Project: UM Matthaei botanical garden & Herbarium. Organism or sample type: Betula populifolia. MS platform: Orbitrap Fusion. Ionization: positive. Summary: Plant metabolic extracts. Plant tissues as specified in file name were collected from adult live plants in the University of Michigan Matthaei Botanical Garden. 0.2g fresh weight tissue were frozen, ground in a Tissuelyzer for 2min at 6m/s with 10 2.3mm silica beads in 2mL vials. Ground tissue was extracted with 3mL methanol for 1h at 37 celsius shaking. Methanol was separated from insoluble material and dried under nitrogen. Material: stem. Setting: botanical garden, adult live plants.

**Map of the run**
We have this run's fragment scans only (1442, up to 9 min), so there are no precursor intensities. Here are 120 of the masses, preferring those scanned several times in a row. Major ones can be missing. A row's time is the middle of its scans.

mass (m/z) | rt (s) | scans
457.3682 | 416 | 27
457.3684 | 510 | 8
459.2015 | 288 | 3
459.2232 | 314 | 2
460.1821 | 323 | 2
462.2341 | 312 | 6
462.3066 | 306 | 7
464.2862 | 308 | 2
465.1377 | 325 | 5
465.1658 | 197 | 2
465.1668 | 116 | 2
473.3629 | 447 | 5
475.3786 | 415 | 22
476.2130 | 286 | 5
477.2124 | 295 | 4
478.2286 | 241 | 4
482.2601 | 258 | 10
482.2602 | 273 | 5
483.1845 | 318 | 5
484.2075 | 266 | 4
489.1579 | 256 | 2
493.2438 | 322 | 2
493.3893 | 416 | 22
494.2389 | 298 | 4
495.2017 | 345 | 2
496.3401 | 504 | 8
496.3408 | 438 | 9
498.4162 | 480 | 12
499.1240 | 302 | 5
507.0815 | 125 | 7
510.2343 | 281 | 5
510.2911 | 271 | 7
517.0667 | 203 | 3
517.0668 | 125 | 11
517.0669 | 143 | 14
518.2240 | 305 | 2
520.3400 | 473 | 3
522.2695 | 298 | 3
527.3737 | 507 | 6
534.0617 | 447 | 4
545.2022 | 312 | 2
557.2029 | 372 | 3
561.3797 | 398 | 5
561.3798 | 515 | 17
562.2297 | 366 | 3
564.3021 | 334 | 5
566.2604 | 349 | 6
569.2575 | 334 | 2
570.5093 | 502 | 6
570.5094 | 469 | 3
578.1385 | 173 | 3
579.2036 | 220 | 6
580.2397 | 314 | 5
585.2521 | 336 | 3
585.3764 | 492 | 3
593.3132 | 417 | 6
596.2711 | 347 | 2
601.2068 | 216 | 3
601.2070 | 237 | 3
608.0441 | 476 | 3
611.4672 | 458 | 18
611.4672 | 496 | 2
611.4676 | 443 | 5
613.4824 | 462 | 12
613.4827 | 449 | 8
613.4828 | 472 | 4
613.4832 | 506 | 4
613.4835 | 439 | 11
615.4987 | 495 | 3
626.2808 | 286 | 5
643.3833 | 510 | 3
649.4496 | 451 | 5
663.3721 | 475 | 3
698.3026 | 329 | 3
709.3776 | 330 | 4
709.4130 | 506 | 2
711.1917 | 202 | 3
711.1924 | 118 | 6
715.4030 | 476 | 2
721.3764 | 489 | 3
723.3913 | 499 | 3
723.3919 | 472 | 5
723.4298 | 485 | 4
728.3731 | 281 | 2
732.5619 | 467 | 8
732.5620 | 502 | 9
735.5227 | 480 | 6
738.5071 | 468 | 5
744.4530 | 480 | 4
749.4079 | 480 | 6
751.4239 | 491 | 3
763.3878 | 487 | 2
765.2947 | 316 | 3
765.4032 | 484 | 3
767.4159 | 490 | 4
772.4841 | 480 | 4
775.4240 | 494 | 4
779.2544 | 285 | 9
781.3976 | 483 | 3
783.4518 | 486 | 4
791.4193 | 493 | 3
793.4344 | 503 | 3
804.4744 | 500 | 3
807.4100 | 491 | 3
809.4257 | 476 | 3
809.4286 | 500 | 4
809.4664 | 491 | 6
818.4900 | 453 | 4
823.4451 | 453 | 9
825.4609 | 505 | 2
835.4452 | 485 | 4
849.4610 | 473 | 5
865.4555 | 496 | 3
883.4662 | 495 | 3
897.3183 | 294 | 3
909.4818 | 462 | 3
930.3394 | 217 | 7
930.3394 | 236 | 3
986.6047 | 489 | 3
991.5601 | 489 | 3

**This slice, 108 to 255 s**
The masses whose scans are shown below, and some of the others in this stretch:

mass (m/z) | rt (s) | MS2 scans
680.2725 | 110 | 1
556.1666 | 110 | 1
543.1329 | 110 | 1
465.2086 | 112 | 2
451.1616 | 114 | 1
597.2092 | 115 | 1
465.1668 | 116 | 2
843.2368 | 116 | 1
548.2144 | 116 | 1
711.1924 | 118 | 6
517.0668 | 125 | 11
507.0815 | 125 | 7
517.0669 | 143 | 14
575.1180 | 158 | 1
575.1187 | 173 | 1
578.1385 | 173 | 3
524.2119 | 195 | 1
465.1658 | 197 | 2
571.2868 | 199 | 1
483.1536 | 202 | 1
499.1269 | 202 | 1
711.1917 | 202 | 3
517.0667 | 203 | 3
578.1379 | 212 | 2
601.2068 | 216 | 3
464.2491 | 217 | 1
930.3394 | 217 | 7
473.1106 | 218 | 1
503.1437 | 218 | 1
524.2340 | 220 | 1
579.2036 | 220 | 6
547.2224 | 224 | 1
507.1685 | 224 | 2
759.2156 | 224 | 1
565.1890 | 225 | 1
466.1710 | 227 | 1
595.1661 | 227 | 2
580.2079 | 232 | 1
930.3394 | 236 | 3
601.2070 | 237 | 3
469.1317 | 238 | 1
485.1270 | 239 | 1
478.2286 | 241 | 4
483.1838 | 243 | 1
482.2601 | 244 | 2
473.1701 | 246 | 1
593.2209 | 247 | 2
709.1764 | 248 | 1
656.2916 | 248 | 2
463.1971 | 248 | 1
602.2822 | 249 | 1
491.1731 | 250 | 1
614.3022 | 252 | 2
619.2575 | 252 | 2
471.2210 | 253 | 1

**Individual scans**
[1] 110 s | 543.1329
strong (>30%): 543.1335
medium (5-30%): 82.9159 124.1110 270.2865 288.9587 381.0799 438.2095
C21H28NaO15+; most likely C21H28O15 as [M+Na]+. No structure assigned. A better scan would help confirm this.
Peak assignments:
- m/z 381.0799 C15H18NaO10+ loss of C6H10O5
- m/z 543.1335 C21H28NaO15+ (precursor)

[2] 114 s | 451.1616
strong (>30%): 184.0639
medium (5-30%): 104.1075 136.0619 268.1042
Fragments with one fitting formula: 136.0619 C5H6N5+, 104.1075 C5H14NO+.

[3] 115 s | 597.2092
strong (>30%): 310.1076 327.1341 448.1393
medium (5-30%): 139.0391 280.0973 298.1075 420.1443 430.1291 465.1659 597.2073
Precursor loses C5H8O4 to 465.1659. Fragments with one fitting formula: 139.0391 C7H7O3+.

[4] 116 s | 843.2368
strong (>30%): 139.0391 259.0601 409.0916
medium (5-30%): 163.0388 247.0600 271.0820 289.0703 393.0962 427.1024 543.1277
Best ion formula, uncertain: C40H43O20+.
Peak assignments:
- m/z 139.0391 C7H7O3+
- m/z 163.0388 C9H7O3+
- m/z 247.0600 C13H11O5+
- m/z 259.0601 C14H11O5+
- m/z 271.0820 C12H15O7+
- m/z 289.0703 C15H13O6+
- m/z 393.0962 C22H17O7+
- m/z 409.0916 C22H17O8+
- m/z 427.1024 C22H19O9+
- m/z 543.1277 C30H23O10+

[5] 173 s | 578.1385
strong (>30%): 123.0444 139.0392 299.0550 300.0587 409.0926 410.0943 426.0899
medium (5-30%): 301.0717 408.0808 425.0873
Fragments with one fitting formula: 139.0392 C7H7O3+, 123.0444 C7H7O2+. Tentative formulas, best first: C26H25N3NaO11+, score 0.10.

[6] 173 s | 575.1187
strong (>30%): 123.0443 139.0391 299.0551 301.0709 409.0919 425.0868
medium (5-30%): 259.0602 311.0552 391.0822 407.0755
The ion is C30H23O12+.
Peak assignments:
- m/z 123.0443 C7H7O2+
- m/z 139.0391 C7H7O3+
- m/z 259.0602 C14H11O5+
- m/z 299.0551 C16H11O6+
- m/z 301.0709 C16H13O6+
- m/z 311.0552 C17H11O6+
- m/z 391.0822 C22H15O7+ loss of C8H8O5
- m/z 407.0755 C22H15O8+ loss of C8H8O4
- m/z 409.0919 C22H17O8+ loss of C8H6O4
- m/z 425.0868 C22H17O9+ loss of C8H6O3

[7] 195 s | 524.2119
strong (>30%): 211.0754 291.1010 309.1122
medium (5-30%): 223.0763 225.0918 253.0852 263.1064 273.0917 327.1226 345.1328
C25H34NO11+; most likely C25H30O11 as [M+NH4]+. No structure assigned. Much of the strong signal is not assigned to this ion.

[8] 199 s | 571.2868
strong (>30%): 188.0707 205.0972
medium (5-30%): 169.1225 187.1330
Tentative formulas, best first: C27H43N2O11+, score 0.18.

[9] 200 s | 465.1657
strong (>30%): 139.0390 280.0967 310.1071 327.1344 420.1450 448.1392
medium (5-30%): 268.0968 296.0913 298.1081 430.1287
C25H25N2O7+; most likely C25H24N2O7 as [M+H]+. No structure assigned.
Peak assignments:
- m/z 139.0390 C7H7O3+
- m/z 268.0968 C16H14NO3+ loss of C9H11NO4
- m/z 280.0967 C17H14NO3+ loss of C8H11NO4
- m/z 296.0913 C17H14NO4+ loss of C8H11NO3
- m/z 298.1081 C17H16NO4+ loss of C8H9NO3
- m/z 310.1071 C18H16NO4+ loss of C7H9NO3
- m/z 327.1344 C18H19N2O4+ loss of C7H6O3
- m/z 420.1450 C24H22NO6+ loss of CH3NO
- m/z 430.1287 C25H20NO6+ loss of H2O + NH3
- m/z 448.1392 C25H22NO7+ loss of NH3

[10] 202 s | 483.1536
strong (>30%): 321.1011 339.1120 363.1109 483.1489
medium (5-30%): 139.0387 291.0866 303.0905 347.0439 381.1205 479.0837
Precursor loses C6H10O5 to 321.1011, C6H12O6 to 303.0905.

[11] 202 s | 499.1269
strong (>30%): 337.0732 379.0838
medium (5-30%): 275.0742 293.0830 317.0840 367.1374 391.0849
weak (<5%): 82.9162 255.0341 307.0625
Level 4: C22H27O11S+.
Peak assignments:
- m/z 255.0341 C7H11O10+
- m/z 275.0742 C15H15O3S+
- m/z 293.0830 C15H17O4S+
- m/z 307.0625 C15H15O5S+ loss of C7H12O6
- m/z 317.0840 C17H17O4S+ loss of C5H10O7
- m/z 337.0732 C16H17O6S+ loss of C6H10O5
- m/z 367.1374 C18H23O8+ loss of C4H4O3S
- m/z 379.0838 C18H19O7S+ loss of C4H8O4
- m/z 391.0849 C19H19O7S+ loss of C3H8O4

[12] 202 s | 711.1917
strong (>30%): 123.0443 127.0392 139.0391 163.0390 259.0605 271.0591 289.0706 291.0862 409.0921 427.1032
C35H35O16+; most likely C35H34O16 as [M+H]+. No structure assigned. Likely class: Flavonoids.
Chance of each structure for C35H34O16 [M+H]+:
- Oc1cc(O)c2c(c1)OC(c1ccc(O)c(O)c1)C(OC1OCC(O)C(O)C1O)C2c1c(O)cc(O)c2c1OC(c1ccc(O)c(O)c1)C(O)C2 (in silico) 16%
- Oc1cc(O)c2c(c1)OC(c1ccc(O)c(O)c1)C(O)C2c1c(OC2OCC(O)C(O)C2O)cc(O)c2c1OC(c1ccc(O)c(O)c1)C(O)C2 6%
- something else 78%
Peak assignments:
- m/z 123.0443 C7H7O2+
- m/z 127.0392 C6H7O3+
- m/z 139.0391 C7H7O3+
- m/z 163.0390 C9H7O3+
- m/z 259.0605 C14H11O5+
- m/z 271.0591 C15H11O5+
- m/z 289.0706 C15H13O6+
- m/z 291.0862 C15H15O6+
- m/z 409.0921 C22H17O8+
- m/z 427.1032 C22H19O9+

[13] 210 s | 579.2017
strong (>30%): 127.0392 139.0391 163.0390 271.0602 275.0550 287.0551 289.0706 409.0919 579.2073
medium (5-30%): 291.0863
Best ion formula, uncertain: C26H36NaO13+.
Peak assignments:
- m/z 127.0392 C6H7O3+
- m/z 139.0391 C7H7O3+
- m/z 163.0390 C9H7O3+
- m/z 271.0602 C15H11O5+
- m/z 275.0550 C14H11O6+
- m/z 287.0551 C15H11O6+
- m/z 289.0706 C15H13O6+
- m/z 291.0863 C15H15O6+
- m/z 579.2073 C26H36NaO13+ (precursor)

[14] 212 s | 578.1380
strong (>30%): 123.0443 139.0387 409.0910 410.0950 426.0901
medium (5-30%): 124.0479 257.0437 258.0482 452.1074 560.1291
Precursor loses H2O to 560.1291. Fragments with one fitting formula: 123.0443 C7H7O2+. Tentative formulas, best first: C26H25N3NaO11+, score 0.10.

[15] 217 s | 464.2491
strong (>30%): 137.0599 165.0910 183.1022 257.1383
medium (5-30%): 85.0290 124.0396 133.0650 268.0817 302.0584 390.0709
C21H38NO10+; most likely C21H34O10 as [M+NH4]+. No structure assigned.
Peak assignments:
- m/z 85.0290 C4H5O2+
- m/z 133.0650 C9H9O+
- m/z 137.0599 C8H9O2+
- m/z 165.0910 C10H13O2+
- m/z 183.1022 C10H15O3+
- m/z 257.1383 C13H21O5+

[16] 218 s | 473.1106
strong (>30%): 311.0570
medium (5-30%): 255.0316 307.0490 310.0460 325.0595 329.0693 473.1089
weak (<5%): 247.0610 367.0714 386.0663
Best ion formula, uncertain: C23H21O11+. May be an in-source fragment.

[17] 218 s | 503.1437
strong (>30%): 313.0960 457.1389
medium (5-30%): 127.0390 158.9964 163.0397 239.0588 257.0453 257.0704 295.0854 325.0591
Precursor loses CH2O2 to 457.1389. Tentative formulas, best first: C20H28N2O11P+, score 0.19; C19H27N4O10S+, score 0.13.

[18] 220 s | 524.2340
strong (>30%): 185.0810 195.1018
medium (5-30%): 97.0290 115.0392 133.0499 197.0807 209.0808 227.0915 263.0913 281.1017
C22H38NO13+; most likely C22H34O13 as [M+NH4]+. No structure assigned. Likely class: Organooxygen compounds.
Peak assignments:
- m/z 97.0290 C5H5O2+
- m/z 115.0392 C5H7O3+
- m/z 133.0499 C5H9O4+
- m/z 185.0810 C9H13O4+
- m/z 195.1018 C11H15O3+
- m/z 197.0807 C10H13O4+
- m/z 209.0808 C11H13O4+
- m/z 227.0915 C11H15O5+
- m/z 263.0913 C14H15O5+
- m/z 281.1017 C14H17O6+

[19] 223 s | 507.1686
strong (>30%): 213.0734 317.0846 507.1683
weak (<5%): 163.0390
C19H32NaO14+; most likely C19H32O14 as [M+Na]+. No structure assigned.
Peak assignments:
- m/z 163.0390 C9H7O3+
- m/z 213.0734 C8H14NaO5+
- m/z 317.0846 C11H18NaO9+ loss of C8H14O5
- m/z 507.1683 C19H32NaO14+ (precursor)

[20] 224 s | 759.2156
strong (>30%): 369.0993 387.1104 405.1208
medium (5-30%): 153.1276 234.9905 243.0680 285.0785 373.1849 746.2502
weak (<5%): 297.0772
Fragments with one fitting formula: 153.1276 C10H17O+. Tentative formulas, best first: C33H43O18S+, score 0.11.

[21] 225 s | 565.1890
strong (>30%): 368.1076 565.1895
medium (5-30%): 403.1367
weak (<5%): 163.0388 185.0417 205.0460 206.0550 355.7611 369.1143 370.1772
C25H34NaO13+; most likely C25H34O13 as [M+Na]+. No structure assigned.
Chance of each structure for C25H34O13 [M+Na]+:
- COc1cc(C(O)C(CO)Oc2c(O)cc(CCCO)cc2OC2OC(CO)C(O)C(O)C2O)ccc1O 13%
- something else 87%
Peak assignments:
- m/z 163.0388 C9H7O3+
- m/z 185.0417 C6H10NaO5+
- m/z 206.0550 C9H11NaO4+•
- m/z 368.1076 C15H21NaO9+•
- m/z 369.1143 C15H22NaO9+ loss of C10H12O4
- m/z 403.1367 C19H24NaO8+ loss of C6H10O5
- m/z 565.1895 C25H34NaO13+ (precursor)

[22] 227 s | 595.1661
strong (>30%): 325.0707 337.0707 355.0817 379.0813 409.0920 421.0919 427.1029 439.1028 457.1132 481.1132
C27H30O15, seen as [M+H]+. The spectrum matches Vicenin 2, O=c1cc(-c2ccc(O)cc2)oc2c(C3OC(CO)C(O)C(O)C3O)c(O)c(C3OC(CO)C(O)C(O)C3O)c(O)c12 (MSI level 2).
Peak assignments:
- m/z 325.0707 C18H13O6+
- m/z 337.0707 C19H13O6+
- m/z 355.0817 C19H15O7+
- m/z 427.1029 C22H19O9+ loss of C5H12O6
- m/z 457.1132 C23H21O10+ loss of C4H10O5
- m/z 481.1132 C25H21O10+

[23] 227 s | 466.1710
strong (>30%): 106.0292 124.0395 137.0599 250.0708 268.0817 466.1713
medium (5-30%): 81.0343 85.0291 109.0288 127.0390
C22H28NO10+; most likely C22H27NO10 as [M+H]+. No structure assigned.
Chance of each structure for C22H27NO10 [M+H]+:
- COc1cc(CC(O)CO)ccc1OC1OC(COC(=O)c2cccnc2)C(O)C(O)C1O (in silico) 11%
- something else 89%
Peak assignments:
- m/z 81.0343 C5H5O+
- m/z 85.0291 C4H5O2+
- m/z 106.0292 C6H4NO+
- m/z 109.0288 C6H5O2+
- m/z 124.0395 C6H6NO2+
- m/z 127.0390 C6H7O3+
- m/z 137.0599 C8H9O2+
- m/z 250.0708 C12H12NO5+
- m/z 268.0817 C12H14NO6+ loss of C10H14O4
- m/z 466.1713 C22H28NO10+ (precursor)

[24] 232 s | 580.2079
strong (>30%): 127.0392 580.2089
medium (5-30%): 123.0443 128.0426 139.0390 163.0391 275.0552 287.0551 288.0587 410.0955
C26H36NaO13+; most likely C26H36O13 as [M+Na]+. No structure assigned. The selected precursor is its M+1 isotope peak.

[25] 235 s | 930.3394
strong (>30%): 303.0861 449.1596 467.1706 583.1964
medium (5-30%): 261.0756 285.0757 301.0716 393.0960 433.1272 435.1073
Not annotated.

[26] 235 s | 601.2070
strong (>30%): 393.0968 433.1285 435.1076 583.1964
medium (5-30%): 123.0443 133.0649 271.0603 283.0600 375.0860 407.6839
C34H33O10+; most likely C34H32O10 as [M+H]+. No structure assigned.
Peak assignments:
- m/z 123.0443 C7H7O2+
- m/z 133.0649 C9H9O+
- m/z 271.0603 C15H11O5+
- m/z 283.0600 C16H11O5+
- m/z 375.0860 C22H15O6+
- m/z 393.0968 C22H17O7+
- m/z 433.1285 C25H21O7+ loss of C9H12O3
- m/z 435.1076 C24H19O8+ loss of C10H14O2
- m/z 583.1964 C34H31O9+ loss of H2O

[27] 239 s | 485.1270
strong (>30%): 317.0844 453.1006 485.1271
C19H26NaO13+; most likely C19H26O13 as [M+Na]+. No structure assigned.
Peak assignments:
- m/z 317.0844 C11H18NaO9+ loss of C8H8O4
- m/z 453.1006 C18H22NaO12+ loss of CH4O
- m/z 485.1271 C19H26NaO13+ (precursor)

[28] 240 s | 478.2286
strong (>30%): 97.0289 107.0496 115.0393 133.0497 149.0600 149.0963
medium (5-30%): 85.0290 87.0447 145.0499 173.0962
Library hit: CC(CCc1ccc(O)cc1)OC1OC(COC2OCC(O)(CO)C2O)C(O)C(O)C1O; C21H32O11; [M+NH4]+. Stereochemistry is not determined. Compound class: Fatty Acyls.
Peak assignments:
- m/z 85.0290 C4H5O2+
- m/z 87.0447 C4H7O2+
- m/z 97.0289 C5H5O2+
- m/z 107.0496 C7H7O+
- m/z 115.0393 C5H7O3+
- m/z 133.0497 C5H9O4+
- m/z 145.0499 C6H9O4+
- m/z 149.0600 C9H9O2+
- m/z 149.0963 C10H13O+
- m/z 173.0962 C12H13O+

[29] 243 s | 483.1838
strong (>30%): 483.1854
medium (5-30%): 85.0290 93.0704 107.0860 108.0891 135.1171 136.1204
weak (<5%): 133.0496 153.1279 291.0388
Elutes with scan 28, and the two masses fit one molecule, C21H32O11, as [M+NH4]+ there and [M+Na]+ here. That would make the ion C21H32NaO11+.
Peak assignments:
- m/z 85.0290 C4H5O2+
- m/z 93.0704 C7H9+
- m/z 107.0860 C8H11+
- m/z 133.0496 C5H9O4+
- m/z 135.1171 C10H15+
- m/z 153.1279 C10H17O+
- m/z 483.1854 C21H32NaO11+ (precursor)

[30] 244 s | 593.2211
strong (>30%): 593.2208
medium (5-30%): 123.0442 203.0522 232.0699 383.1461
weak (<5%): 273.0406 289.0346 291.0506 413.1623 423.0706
C27H38NaO13+; most likely C27H38O13 as [M+Na]+. No structure assigned. A better scan would help confirm this.
Peak assignments:
- m/z 123.0442 C7H7O2+
- m/z 203.0522 C6H12NaO6+
- m/z 232.0699 C11H13NaO4+•
- m/z 273.0406 C14H9O6+
- m/z 289.0346 C14H9O7+
- m/z 291.0506 C14H11O7+
- m/z 383.1461 C20H24NaO6+
- m/z 413.1623 C14H30NaO12+ loss of C13H8O
- m/z 593.2208 C27H38NaO13+ (precursor)

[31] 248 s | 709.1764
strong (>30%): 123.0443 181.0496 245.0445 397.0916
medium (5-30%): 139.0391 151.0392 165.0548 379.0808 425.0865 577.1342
C35H33O16+; most likely C35H32O16 as [M+H]+. No structure assigned. Likely class: Flavonoids.
Peak assignments:
- m/z 123.0443 C7H7O2+
- m/z 139.0391 C7H7O3+
- m/z 151.0392 C8H7O3+
- m/z 165.0548 C9H9O3+
- m/z 181.0496 C9H9O4+
- m/z 245.0445 C13H9O5+
- m/z 379.0808 C21H15O7+
- m/z 397.0916 C21H17O8+
- m/z 425.0865 C22H17O9+
- m/z 577.1342 C30H25O12+ loss of C5H8O4

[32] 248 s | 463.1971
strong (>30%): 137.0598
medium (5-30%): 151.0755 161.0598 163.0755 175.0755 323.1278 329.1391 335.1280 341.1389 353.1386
Best ion formula, uncertain: C24H31O9+.
Peak assignments:
- m/z 137.0598 C8H9O2+
- m/z 151.0755 C9H11O2+
- m/z 161.0598 C10H9O2+
- m/z 163.0755 C10H11O2+
- m/z 175.0755 C11H11O2+
- m/z 329.1391 C19H21O5+ loss of C5H10O4
- m/z 335.1280 C21H19O4+
- m/z 341.1389 C20H21O5+ loss of C4H10O4
- m/z 353.1386 C21H21O5+

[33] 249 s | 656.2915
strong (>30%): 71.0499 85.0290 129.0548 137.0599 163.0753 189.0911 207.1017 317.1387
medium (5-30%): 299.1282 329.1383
C31H46NO14+; most likely C31H42O14 as [M+NH4]+. No structure assigned.
Peak assignments:
- m/z 71.0499 C4H7O+
- m/z 85.0290 C4H5O2+
- m/z 129.0548 C6H9O3+
- m/z 137.0599 C8H9O2+
- m/z 163.0753 C10H11O2+
- m/z 189.0911 C12H13O2+
- m/z 207.1017 C12H15O3+
- m/z 299.1282 C18H19O4+
- m/z 317.1387 C18H21O5+
- m/z 329.1383 C19H21O5+

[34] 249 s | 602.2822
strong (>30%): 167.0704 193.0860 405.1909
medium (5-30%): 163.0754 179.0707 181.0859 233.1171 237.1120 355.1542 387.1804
[M+NH4]+ of C28H40O13; a weak lead is COc1cc(CC(CO)C(COC2OC(CO)C(O)C(O)C2O)Cc2cc(OC)c(O)c(OC)c2)cc(OC)c1O or something close to it. Likely class: Lignan glycosides.
Chance of each structure for C28H40O13 [M+NH4]+:
- COc1cc(CC(CO)C(COC2OC(CO)C(O)C(O)C2O)Cc2cc(OC)c(O)c(OC)c2)cc(OC)c1O 23%
- COCC(Cc1cc(OC)c(O)c(OC)c1)C(COC1OC(CO)C(O)C(O)C1O)Cc1cc(O)c(O)c(OC)c1 4%
- COc1cc(CC(CO)C(CO)Cc2cc(OC)c(OC3OC(CO)C(O)C(O)C3O)c(OC)c2)cc(OC)c1O 3%
- something else 70%
Peak assignments:
- m/z 163.0754 C10H11O2+
- m/z 167.0704 C9H11O3+
- m/z 179.0707 C10H11O3+
- m/z 181.0859 C10H13O3+
- m/z 193.0860 C11H13O3+
- m/z 233.1171 C14H17O3+
- m/z 237.1120 C13H17O4+
- m/z 405.1909 C22H29O7+ loss of C6H15NO6

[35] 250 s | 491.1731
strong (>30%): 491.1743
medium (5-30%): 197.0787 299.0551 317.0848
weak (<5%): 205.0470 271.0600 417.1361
Unassigned.

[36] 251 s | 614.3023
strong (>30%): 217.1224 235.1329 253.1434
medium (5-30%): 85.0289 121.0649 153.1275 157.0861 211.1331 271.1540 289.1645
C26H48NO15+; most likely C26H44O15 as [M+NH4]+. No structure assigned. Likely class: Fatty Acyls.
Peak assignments:
- m/z 85.0289 C4H5O2+
- m/z 121.0649 C8H9O+
- m/z 153.1275 C10H17O+
- m/z 157.0861 C8H13O3+
- m/z 211.1331 C12H19O3+
- m/z 217.1224 C14H17O2+
- m/z 235.1329 C14H19O3+
- m/z 253.1434 C14H21O4+
- m/z 271.1540 C14H23O5+
- m/z 289.1645 C14H25O6+

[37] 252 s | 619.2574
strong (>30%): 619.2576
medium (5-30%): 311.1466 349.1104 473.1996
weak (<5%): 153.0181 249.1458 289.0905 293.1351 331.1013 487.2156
Appears at about the same time as scan 36, and together they fit one molecule, C26H44O15, as [M+NH4]+ there and [M+Na]+ here. That would make the ion C26H44NaO15+.
Peak assignments:
- m/z 153.0181 C7H5O4+
- m/z 249.1458 C13H22NaO3+
- m/z 289.0905 C10H18NaO8+
- m/z 293.1351 C14H22NaO5+
- m/z 311.1466 C14H24NaO6+
- m/z 349.1104 C12H22NaO10+
- m/z 473.1996 C20H34NaO11+ loss of C6H10O4
- m/z 487.2156 C21H36NaO11+ loss of C5H8O4
- m/z 619.2576 C26H44NaO15+ (precursor)

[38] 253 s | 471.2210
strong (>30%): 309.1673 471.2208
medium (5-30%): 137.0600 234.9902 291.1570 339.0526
C21H36NaO10+; most likely C21H36O10 as [M+Na]+. No structure assigned.
Peak assignments:
- m/z 137.0600 C8H9O2+
- m/z 291.1570 C15H24NaO4+ loss of C6H12O6
- m/z 309.1673 C15H26NaO5+ loss of C6H10O5
- m/z 471.2208 C21H36NaO10+ (precursor)

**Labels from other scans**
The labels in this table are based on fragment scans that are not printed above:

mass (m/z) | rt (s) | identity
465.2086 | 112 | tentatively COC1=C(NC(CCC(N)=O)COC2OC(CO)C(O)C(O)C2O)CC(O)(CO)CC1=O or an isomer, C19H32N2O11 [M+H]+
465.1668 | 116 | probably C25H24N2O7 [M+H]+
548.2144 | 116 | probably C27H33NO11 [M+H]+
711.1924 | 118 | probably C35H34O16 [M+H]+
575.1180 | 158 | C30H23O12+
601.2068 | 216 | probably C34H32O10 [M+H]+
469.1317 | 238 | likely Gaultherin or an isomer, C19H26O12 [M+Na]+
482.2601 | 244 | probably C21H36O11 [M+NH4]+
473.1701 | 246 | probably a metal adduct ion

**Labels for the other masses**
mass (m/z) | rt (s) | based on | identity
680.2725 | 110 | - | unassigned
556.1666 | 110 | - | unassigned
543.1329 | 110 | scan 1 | probably C21H28O15 [M+Na]+
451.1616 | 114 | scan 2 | unassigned
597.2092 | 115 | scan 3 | unassigned
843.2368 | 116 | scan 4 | tentatively C40H43O20+
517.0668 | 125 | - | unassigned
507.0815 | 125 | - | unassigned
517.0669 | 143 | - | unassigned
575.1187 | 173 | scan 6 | C30H23O12+
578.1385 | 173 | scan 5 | unassigned
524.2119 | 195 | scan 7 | probably C25H30O11 [M+NH4]+ (the spectrum may be mixed)
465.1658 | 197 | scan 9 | probably C25H24N2O7 [M+H]+
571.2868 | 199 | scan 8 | unassigned
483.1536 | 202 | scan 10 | unassigned
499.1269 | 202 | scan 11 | C22H27O11S+
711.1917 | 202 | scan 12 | probably C35H34O16 [M+H]+
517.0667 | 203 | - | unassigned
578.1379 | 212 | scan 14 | unassigned
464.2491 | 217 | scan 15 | probably C21H34O10 [M+NH4]+
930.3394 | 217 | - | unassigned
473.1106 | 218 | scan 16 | tentatively C23H21O11+
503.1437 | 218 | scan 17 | unassigned
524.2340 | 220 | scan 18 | probably C22H34O13 [M+NH4]+
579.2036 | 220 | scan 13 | tentatively C26H36NaO13+
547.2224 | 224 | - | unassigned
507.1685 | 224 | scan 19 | probably C19H32O14 [M+Na]+
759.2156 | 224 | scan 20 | unassigned
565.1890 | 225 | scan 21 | probably C25H34O13 [M+Na]+
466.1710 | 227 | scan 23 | probably C22H27NO10 [M+H]+
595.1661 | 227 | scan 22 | putatively Vicenin 2, C27H30O15 [M+H]+
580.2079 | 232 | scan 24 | perhaps an isotope peak of C26H36NaO13+
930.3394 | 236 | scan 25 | unassigned
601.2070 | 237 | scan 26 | probably C34H32O10 [M+H]+
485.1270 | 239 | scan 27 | probably C19H26O13 [M+Na]+
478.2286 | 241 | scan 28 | putatively CC(CCc1ccc(O)cc1)OC1OC(COC2OCC(O)(CO)C2O)C(O)C(O)C1O or an isomer, C21H32O11 [M+NH4]+
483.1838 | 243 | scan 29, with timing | probably [M+Na]+ of the molecule that gives 478.2286 (C21H32O11)
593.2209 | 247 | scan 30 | probably C27H38O13 [M+Na]+
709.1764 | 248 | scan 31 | probably C35H32O16 [M+H]+
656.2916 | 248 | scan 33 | probably C31H42O14 [M+NH4]+
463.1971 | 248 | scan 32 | tentatively C24H31O9+
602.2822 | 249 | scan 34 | tentatively COc1cc(CC(CO)C(COC2OC(CO)C(O)C(O)C2O)Cc2cc(OC)c(O)c(OC)c2)cc(OC)c1O or an isomer, C28H40O13 [M+NH4]+
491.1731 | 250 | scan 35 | unassigned
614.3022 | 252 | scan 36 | probably C26H44O15 [M+NH4]+
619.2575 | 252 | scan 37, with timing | probably [M+Na]+ of the molecule that gives 614.3022 (C26H44O15)
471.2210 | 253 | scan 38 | probably C21H36O10 [M+Na]+

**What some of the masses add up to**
- At 241 s, 2 masses probably come from one molecule, putatively CC(CCc1ccc(O)cc1)OC1OC(COC2OCC(O)(CO)C2O)C(O)C(O)C1O or an isomer (C21H32O11): 478.2286 [M+NH4]+ and 483.1838 [M+Na]+.
- At 252 s, 2 masses probably come from one molecule, C26H44O15: 614.3022 [M+NH4]+ and 619.2575 [M+Na]+.